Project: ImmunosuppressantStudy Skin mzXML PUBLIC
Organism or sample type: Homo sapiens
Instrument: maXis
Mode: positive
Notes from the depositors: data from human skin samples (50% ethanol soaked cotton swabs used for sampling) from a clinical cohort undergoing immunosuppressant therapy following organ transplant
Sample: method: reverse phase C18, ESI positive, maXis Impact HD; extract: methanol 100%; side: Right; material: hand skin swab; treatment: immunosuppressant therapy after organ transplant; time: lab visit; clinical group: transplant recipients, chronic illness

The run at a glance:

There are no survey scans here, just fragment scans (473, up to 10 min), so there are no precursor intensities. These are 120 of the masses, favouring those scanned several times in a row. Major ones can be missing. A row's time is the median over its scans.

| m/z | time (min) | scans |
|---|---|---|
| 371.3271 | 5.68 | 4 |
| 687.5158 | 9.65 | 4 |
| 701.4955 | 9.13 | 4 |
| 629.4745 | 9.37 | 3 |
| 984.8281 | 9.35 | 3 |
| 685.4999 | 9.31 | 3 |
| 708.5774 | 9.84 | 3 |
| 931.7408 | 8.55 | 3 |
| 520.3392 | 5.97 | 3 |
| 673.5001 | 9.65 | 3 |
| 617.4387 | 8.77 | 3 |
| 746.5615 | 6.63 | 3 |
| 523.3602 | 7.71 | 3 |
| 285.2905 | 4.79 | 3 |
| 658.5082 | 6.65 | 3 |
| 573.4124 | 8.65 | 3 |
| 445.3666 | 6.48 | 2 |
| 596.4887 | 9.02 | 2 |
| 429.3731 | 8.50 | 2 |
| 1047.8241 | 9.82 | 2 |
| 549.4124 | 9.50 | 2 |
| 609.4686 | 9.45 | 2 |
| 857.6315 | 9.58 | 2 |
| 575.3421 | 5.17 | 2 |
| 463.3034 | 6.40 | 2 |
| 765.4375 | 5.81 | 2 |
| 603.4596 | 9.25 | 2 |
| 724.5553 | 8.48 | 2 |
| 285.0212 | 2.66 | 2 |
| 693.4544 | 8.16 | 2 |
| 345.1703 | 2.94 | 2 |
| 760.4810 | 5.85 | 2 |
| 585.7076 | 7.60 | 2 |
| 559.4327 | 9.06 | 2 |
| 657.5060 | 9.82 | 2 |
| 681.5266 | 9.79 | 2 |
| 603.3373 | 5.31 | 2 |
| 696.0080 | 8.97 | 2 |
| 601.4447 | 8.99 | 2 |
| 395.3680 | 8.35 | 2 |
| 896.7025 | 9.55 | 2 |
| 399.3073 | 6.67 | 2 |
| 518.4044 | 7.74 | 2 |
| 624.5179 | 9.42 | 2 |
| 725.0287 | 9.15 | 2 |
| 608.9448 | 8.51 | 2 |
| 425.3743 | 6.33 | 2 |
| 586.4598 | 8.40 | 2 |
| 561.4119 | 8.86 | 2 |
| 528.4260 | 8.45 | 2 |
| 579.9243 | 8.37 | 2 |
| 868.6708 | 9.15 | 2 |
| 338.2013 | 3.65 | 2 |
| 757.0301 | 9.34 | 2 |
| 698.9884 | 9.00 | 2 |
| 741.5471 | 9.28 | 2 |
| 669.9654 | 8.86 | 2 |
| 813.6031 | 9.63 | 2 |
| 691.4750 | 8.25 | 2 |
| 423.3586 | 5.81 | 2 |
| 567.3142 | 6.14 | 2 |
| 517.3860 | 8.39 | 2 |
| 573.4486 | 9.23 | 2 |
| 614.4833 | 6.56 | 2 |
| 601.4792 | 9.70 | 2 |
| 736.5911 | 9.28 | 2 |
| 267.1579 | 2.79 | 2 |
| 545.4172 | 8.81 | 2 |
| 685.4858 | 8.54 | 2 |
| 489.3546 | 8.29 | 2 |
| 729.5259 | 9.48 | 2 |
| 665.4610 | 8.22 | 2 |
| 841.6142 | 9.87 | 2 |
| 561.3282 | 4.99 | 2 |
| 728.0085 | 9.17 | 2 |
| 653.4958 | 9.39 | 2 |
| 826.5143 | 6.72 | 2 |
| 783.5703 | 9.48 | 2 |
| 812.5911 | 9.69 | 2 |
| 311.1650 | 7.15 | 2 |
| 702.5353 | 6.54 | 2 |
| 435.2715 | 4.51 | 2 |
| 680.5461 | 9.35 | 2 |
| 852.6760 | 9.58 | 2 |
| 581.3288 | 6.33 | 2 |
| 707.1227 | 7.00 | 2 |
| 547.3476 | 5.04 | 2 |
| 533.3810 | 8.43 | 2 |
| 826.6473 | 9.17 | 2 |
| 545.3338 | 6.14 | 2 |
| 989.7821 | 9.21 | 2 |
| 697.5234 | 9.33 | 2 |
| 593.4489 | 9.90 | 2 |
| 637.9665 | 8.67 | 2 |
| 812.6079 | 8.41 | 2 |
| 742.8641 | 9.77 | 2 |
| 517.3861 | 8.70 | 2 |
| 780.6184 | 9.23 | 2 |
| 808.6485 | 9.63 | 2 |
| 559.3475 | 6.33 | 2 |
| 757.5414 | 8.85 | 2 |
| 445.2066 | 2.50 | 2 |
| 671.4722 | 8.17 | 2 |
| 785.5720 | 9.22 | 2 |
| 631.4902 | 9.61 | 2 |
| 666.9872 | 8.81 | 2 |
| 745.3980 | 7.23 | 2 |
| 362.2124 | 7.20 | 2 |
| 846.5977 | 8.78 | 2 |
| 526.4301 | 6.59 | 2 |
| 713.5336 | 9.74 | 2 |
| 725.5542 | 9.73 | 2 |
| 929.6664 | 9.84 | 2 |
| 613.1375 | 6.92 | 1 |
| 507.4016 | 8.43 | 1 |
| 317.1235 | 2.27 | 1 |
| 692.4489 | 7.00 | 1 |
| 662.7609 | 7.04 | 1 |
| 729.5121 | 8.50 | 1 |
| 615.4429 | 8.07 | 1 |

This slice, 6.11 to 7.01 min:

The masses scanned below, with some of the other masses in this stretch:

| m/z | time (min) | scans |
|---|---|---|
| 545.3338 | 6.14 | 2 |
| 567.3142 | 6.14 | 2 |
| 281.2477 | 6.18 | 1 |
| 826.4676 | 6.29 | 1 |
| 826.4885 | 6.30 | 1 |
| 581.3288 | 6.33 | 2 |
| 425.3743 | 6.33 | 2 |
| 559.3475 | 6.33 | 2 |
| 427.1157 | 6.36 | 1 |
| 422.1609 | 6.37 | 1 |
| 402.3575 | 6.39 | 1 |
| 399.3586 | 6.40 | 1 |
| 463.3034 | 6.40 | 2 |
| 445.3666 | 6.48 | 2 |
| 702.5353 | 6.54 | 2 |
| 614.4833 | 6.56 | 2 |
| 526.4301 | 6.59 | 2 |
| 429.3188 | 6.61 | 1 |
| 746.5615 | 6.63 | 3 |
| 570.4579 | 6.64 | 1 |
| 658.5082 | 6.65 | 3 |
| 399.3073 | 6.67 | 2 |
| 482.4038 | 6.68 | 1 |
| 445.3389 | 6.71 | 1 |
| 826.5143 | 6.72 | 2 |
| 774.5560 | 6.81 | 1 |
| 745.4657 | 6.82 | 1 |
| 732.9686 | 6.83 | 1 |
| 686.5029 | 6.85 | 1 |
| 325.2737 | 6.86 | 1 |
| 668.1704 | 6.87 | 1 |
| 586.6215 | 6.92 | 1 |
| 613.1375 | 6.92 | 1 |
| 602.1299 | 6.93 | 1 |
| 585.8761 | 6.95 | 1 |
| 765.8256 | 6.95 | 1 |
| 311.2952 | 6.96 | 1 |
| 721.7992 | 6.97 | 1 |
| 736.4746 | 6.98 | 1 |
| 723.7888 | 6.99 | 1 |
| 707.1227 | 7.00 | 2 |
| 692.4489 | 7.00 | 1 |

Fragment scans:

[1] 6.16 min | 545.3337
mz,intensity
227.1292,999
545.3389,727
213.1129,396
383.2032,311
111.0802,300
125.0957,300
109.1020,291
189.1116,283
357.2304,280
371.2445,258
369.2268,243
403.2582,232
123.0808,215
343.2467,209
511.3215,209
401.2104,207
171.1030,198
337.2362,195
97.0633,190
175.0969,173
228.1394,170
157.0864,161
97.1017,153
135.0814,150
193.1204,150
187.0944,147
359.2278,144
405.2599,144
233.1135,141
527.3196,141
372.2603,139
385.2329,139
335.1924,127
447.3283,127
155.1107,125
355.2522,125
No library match. Ranked ion formulas (unconfirmed): C29H45N4O6+ 0.24. By mass alone: 157.0864 C8H13O3+, 135.0814 C9H11O+, 123.0808 C8H11O+, 109.1020 C8H13+, 97.1017 C7H13+.

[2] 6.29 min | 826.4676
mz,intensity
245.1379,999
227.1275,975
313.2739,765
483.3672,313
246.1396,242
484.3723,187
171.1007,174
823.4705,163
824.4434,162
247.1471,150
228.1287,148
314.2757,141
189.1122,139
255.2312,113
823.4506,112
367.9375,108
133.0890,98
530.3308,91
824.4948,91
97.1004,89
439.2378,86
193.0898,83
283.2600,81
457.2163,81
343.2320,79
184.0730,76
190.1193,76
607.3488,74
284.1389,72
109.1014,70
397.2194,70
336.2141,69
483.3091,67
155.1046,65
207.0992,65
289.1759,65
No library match. No confident formula. By mass alone: 109.1014 C8H13+, 97.1004 C7H13+.

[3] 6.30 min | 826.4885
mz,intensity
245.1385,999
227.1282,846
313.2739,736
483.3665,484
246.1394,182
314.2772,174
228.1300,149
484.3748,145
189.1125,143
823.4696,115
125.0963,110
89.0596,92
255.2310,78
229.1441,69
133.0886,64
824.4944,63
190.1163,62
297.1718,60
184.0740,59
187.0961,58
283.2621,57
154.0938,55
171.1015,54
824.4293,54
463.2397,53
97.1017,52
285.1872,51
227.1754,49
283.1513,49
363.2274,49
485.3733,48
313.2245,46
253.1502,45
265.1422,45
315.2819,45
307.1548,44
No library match. No confident formula. By mass alone: 97.1017 C7H13+, 89.0596 C4H9O2+.

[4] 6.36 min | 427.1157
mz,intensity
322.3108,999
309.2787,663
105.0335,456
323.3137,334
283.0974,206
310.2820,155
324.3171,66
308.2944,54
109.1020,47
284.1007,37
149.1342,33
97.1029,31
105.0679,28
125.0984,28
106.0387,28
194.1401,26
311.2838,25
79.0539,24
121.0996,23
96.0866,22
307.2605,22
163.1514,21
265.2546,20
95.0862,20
Best ion formula, uncertain: C24H20NaO6+. Some main peaks are unassigned, so the spectrum may be mixed.

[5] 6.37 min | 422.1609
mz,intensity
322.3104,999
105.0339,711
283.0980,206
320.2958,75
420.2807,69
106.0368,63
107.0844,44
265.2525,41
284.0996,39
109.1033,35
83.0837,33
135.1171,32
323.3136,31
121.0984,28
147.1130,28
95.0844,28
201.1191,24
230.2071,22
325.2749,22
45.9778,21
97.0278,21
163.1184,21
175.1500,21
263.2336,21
Likely formula C24H20O6 ([M+NH4]+, ion C24H24NO6+). Some main peaks are unassigned, so the spectrum may be mixed.

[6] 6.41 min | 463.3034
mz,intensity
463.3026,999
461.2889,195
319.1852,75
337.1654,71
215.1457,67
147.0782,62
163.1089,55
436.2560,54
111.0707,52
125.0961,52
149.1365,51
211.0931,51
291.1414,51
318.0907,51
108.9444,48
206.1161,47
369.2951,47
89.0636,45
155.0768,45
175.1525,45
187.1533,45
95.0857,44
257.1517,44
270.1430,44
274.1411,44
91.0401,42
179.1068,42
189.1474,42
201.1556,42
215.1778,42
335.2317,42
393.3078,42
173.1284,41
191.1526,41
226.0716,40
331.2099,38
Best ion formula, uncertain: C25H44NaO6+. Another ion of the same compound would help confirm this.

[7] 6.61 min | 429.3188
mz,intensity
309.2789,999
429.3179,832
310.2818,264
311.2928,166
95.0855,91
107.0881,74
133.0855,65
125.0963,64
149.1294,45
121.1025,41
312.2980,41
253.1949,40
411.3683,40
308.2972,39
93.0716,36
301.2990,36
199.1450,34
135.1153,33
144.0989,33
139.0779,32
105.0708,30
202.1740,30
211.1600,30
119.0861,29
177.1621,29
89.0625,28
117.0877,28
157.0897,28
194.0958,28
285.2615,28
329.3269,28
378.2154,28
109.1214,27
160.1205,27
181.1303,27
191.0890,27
Tentatively Laureth-5, CCCCCCCCCCCCOCCOCCOCCOCCOCCO or a related isomer (C22H46O6, [M+Na]+). (p = 0.53). Class: Organooxygen compounds. Another ion of the same compound would help confirm this.
Peaks:
95.0855: C7H11+
125.0963: C8H13O+
309.2789: C20H37O2+
311.2928: C20H39O2+
429.3179: C22H46NaO6+ precursor

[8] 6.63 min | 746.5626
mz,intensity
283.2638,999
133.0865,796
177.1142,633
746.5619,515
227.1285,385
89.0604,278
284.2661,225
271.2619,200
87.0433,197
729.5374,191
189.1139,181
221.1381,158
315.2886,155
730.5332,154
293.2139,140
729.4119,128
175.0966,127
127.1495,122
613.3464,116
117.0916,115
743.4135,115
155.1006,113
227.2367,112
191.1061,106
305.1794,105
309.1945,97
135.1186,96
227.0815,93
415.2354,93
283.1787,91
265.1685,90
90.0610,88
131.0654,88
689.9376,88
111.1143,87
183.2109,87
The ion is C37H80NO13+. (p = 0.94). Class: Organooxygen compounds.
Peaks:
87.0433: C4H7O2+
89.0604: C4H9O2+
117.0916: C6H13O2+
133.0865: C6H13O3+
175.0966: C8H15O4+
177.1142: C11H15NO+•
183.2109: C13H27+
189.1139: C12H15NO+•
191.1061: C12H15O2+
221.1381: C10H21O5+
227.1285: C12H19O4+
227.2367: C15H31O+
271.2619: C17H35O2+
283.2638: C18H35O2+
293.2139: C21H27N+•
305.1794: C21H23NO+•
315.2886: C19H39O3+
729.5374: C37H77O13+ (NH3 lost)
730.5332: C36H76NO13+ (CH4 lost)
746.5619: C37H80NO13+ precursor

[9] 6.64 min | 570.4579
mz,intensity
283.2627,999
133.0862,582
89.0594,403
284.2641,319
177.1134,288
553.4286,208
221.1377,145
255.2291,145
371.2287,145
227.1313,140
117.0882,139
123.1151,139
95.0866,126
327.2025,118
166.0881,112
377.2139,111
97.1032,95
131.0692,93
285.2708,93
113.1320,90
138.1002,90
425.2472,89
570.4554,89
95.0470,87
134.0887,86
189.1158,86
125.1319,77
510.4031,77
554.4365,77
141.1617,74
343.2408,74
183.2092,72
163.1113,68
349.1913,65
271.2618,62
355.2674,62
Best ion formula, uncertain: C29H64NO9+. (p = 0.57). Class: Organooxygen compounds.
Peaks:
89.0594: C4H9O2+
95.0866: C7H11+
113.1320: C8H17+
125.1319: C9H17+
133.0862: C6H13O3+
163.1113: C11H15O+
221.1377: C10H21O5+
271.2618: C17H35O2+
283.2627: C18H35O2+
327.2025: C14H31O8+
371.2287: C16H35O9+
510.4031: C26H56NO8+ (C3H8O lost)
553.4286: C29H61O9+ (NH3 lost)
570.4554: C29H64NO9+ precursor
Chance of each structure for C29H60O9 [M+NH4]+:
CCCCCCCCCCCCCOCCOCCOCCOCCOCCOCCOCCOCCO, p=0.19
CC(C)CCCCCCCCCCOCCOCCOCCOCCOCCOCCOCCOCCO, p=0.04
something else, p=0.77

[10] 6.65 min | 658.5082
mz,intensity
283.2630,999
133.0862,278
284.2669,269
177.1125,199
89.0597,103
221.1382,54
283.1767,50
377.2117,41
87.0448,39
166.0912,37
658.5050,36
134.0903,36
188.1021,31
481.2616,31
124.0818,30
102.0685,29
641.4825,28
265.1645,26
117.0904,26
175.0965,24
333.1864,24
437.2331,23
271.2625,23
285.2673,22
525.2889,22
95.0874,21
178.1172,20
Likely formula C33H68O11 ([M+NH4]+, ion C33H72NO11+). (p = 0.93). Class: Organooxygen compounds.
Peaks:
89.0597: C4H9O2+
133.0862: C6H13O3+
177.1125: C8H17O4+
221.1382: C10H21O5+
283.1767: C12H27O7+
283.2630: C18H35O2+
658.5050: C33H72NO11+ precursor
Chance of each structure for C33H68O11 [M+NH4]+:
C13-Alcohol-10-ethoxylate, CCCCCCCCCCCCCOCCOCCOCCOCCOCCOCCOCCOCCOCCOCCO, p=0.49
CC(C)CCCCCCCCCCOCCOCCOCCOCCOCCOCCOCCOCCOCCOCCO, p=0.06
something else, p=0.45

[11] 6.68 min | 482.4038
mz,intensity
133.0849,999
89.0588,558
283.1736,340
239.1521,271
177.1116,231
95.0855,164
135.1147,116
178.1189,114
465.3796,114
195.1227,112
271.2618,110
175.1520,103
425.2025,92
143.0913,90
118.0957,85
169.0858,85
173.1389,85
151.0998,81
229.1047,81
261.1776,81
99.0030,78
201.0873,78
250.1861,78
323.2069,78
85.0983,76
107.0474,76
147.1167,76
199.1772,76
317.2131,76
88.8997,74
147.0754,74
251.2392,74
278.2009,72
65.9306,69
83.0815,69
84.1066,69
Likely formula C25H52O7 ([M+NH4]+, ion C25H56NO7+). (p = 0.86). Class: Organooxygen compounds. This scan alone may not settle the call.
Peaks:
95.0855: C7H11+
147.1167: C11H15+
169.0858: C9H13O3+
195.1227: C8H19O5+
283.1736: C12H27O7+
465.3796: C25H53O7+ (NH3 lost)

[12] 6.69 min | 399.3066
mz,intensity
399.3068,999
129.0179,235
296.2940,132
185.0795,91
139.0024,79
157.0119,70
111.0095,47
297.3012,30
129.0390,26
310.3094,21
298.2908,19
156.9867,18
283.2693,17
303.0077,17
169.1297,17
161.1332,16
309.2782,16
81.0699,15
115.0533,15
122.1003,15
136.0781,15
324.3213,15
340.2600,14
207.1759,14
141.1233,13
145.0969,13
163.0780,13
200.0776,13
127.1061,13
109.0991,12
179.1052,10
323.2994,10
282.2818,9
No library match. No confident formula. By mass alone: 161.1332 C12H17+, 145.0969 C6H13N2O2+, 81.0699 C6H9+.

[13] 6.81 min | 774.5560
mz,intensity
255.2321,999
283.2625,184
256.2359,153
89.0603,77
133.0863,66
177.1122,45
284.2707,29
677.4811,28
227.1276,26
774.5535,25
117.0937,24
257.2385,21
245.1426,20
Tentatively CCCCCCCCCCCCCC(=O)OCCOCCOCCOCCOCCOCCOCCOCCOCCOCCOCCOCCO or a related isomer (C38H76O14, [M+NH4]+). (p = 0.68).
Peaks:
89.0603: C4H9O2+
133.0863: C6H13O3+
177.1122: C8H17O4+
255.2321: C16H31O2+
283.2625: C18H35O2+
774.5535: C38H80NO14+ precursor

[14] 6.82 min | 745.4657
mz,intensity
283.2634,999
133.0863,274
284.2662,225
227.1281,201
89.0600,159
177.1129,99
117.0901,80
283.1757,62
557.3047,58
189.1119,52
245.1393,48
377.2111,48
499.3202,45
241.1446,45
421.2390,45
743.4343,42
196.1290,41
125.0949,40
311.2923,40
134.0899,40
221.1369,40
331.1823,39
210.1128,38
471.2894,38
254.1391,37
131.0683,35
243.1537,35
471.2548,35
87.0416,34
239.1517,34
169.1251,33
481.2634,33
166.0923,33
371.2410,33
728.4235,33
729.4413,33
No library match. No confident formula. By mass alone: 133.0863 C6H13O3+, 89.0600 C4H9O2+. Often a marker: 133.0863 (polyethylene glycol unit), 89.0600 (polyethylene glycol unit); isomers are possible.

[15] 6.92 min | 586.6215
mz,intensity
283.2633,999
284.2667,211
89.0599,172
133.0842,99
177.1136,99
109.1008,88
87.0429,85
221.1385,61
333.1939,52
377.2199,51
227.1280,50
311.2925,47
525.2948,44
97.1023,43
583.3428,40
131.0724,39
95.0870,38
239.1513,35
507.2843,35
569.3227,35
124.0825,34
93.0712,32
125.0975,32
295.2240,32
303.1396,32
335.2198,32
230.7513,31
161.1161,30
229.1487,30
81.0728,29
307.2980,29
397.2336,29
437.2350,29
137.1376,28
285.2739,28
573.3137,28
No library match. No confident formula. By mass alone: 109.1008 C8H13+, 89.0599 C4H9O2+. Often a marker: 89.0599 (polyethylene glycol unit); isomers are possible.

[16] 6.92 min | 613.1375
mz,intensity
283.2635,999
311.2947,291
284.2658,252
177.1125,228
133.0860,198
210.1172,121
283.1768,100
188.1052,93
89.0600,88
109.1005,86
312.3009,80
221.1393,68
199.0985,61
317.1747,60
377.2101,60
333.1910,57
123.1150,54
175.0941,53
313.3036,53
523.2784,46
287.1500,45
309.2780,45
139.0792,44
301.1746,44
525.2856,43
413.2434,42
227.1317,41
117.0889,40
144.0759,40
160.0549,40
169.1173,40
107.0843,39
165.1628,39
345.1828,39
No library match. No confident formula. By mass alone: 109.1005 C8H13+, 89.0600 C4H9O2+.

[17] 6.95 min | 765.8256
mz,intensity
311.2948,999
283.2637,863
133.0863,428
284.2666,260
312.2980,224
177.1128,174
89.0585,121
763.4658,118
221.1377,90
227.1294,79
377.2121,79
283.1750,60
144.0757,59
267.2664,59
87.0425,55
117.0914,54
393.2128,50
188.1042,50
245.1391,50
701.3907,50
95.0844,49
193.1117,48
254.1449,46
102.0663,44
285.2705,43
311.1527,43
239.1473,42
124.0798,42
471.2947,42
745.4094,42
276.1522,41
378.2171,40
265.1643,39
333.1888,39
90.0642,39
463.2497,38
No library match. No confident formula. By mass alone: 133.0863 C6H13O3+, 117.0914 C6H13O2+. Often a marker: 133.0863 (polyethylene glycol unit); isomers are possible.

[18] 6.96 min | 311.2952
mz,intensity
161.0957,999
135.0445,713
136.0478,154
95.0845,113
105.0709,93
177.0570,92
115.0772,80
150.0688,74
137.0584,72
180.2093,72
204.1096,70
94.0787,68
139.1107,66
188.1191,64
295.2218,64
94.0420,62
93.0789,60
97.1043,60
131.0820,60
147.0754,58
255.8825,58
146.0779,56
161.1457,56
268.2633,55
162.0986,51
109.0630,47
Best ion formula, uncertain: C20H39O2+.

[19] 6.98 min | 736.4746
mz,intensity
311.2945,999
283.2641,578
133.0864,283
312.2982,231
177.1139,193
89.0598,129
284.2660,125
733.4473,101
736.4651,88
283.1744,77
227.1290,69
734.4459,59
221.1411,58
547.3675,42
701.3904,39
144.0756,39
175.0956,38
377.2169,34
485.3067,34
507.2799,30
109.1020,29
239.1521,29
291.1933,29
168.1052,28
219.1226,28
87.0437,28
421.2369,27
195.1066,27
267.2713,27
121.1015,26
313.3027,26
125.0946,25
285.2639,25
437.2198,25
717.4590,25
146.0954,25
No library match. No confident formula. By mass alone: 133.0864 C6H13O3+, 89.0598 C4H9O2+. Often a marker: 133.0864 (polyethylene glycol unit); isomers are possible.

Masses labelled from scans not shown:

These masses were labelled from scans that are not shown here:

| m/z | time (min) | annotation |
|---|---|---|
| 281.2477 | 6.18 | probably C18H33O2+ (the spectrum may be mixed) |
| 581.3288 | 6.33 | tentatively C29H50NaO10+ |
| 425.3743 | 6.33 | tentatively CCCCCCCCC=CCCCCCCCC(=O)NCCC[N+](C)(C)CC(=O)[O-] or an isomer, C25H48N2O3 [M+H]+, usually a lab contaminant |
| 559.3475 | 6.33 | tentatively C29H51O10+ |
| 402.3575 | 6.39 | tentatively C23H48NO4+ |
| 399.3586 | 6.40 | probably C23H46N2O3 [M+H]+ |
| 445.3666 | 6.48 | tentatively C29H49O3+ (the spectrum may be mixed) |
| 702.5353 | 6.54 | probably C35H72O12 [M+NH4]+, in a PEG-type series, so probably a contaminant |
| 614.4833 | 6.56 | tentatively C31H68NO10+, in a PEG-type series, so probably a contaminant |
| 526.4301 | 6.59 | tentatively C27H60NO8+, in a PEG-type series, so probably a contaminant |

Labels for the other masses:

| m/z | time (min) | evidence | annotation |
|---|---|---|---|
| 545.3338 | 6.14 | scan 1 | unknown |
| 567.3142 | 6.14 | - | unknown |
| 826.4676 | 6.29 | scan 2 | unknown |
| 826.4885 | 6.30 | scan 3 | unknown |
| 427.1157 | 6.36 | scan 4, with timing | probably [M+Na]+ of the molecule that gives 422.1609 (C24H20O6) |
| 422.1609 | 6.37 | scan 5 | probably C24H20O6 [M+NH4]+ (the spectrum may be mixed) |
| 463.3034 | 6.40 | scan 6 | tentatively C25H44NaO6+ |
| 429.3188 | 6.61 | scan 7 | tentatively Laureth-5 or an isomer, C22H46O6 [M+Na]+, usually a lab contaminant |
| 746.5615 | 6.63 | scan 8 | C37H80NO13+, in a PEG-type series, so probably a contaminant |
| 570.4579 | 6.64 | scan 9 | tentatively C29H64NO9+, in a PEG-type series, so probably a contaminant |
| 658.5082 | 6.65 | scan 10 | probably C33H68O11 [M+NH4]+, in a PEG-type series, so probably a contaminant |
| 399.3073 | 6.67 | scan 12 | unknown |
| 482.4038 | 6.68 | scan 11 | probably C25H52O7 [M+NH4]+, in a PEG-type series, so probably a contaminant |
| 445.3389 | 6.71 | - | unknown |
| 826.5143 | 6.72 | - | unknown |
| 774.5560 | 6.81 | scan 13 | tentatively CCCCCCCCCCCCCC(=O)OCCOCCOCCOCCOCCOCCOCCOCCOCCOCCOCCOCCO or an isomer, C38H76O14 [M+NH4]+, usually a lab contaminant |
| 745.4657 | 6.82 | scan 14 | unknown |
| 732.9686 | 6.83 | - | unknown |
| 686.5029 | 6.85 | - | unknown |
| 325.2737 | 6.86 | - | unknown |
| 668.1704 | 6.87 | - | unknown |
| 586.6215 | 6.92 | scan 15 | unknown |
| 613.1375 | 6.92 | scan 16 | unknown |
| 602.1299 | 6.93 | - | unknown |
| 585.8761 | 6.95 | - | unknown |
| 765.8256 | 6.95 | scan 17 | unknown |
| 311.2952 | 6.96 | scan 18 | tentatively C20H39O2+ |
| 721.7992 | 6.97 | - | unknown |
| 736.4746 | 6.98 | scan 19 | unknown |
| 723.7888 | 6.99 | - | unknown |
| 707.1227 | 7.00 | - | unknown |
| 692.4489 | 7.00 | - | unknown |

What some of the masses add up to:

- At 6.37 min, 2 masses probably come from one molecule, C24H20O6: 422.1609 [M+NH4]+ and 427.1157 [M+Na]+.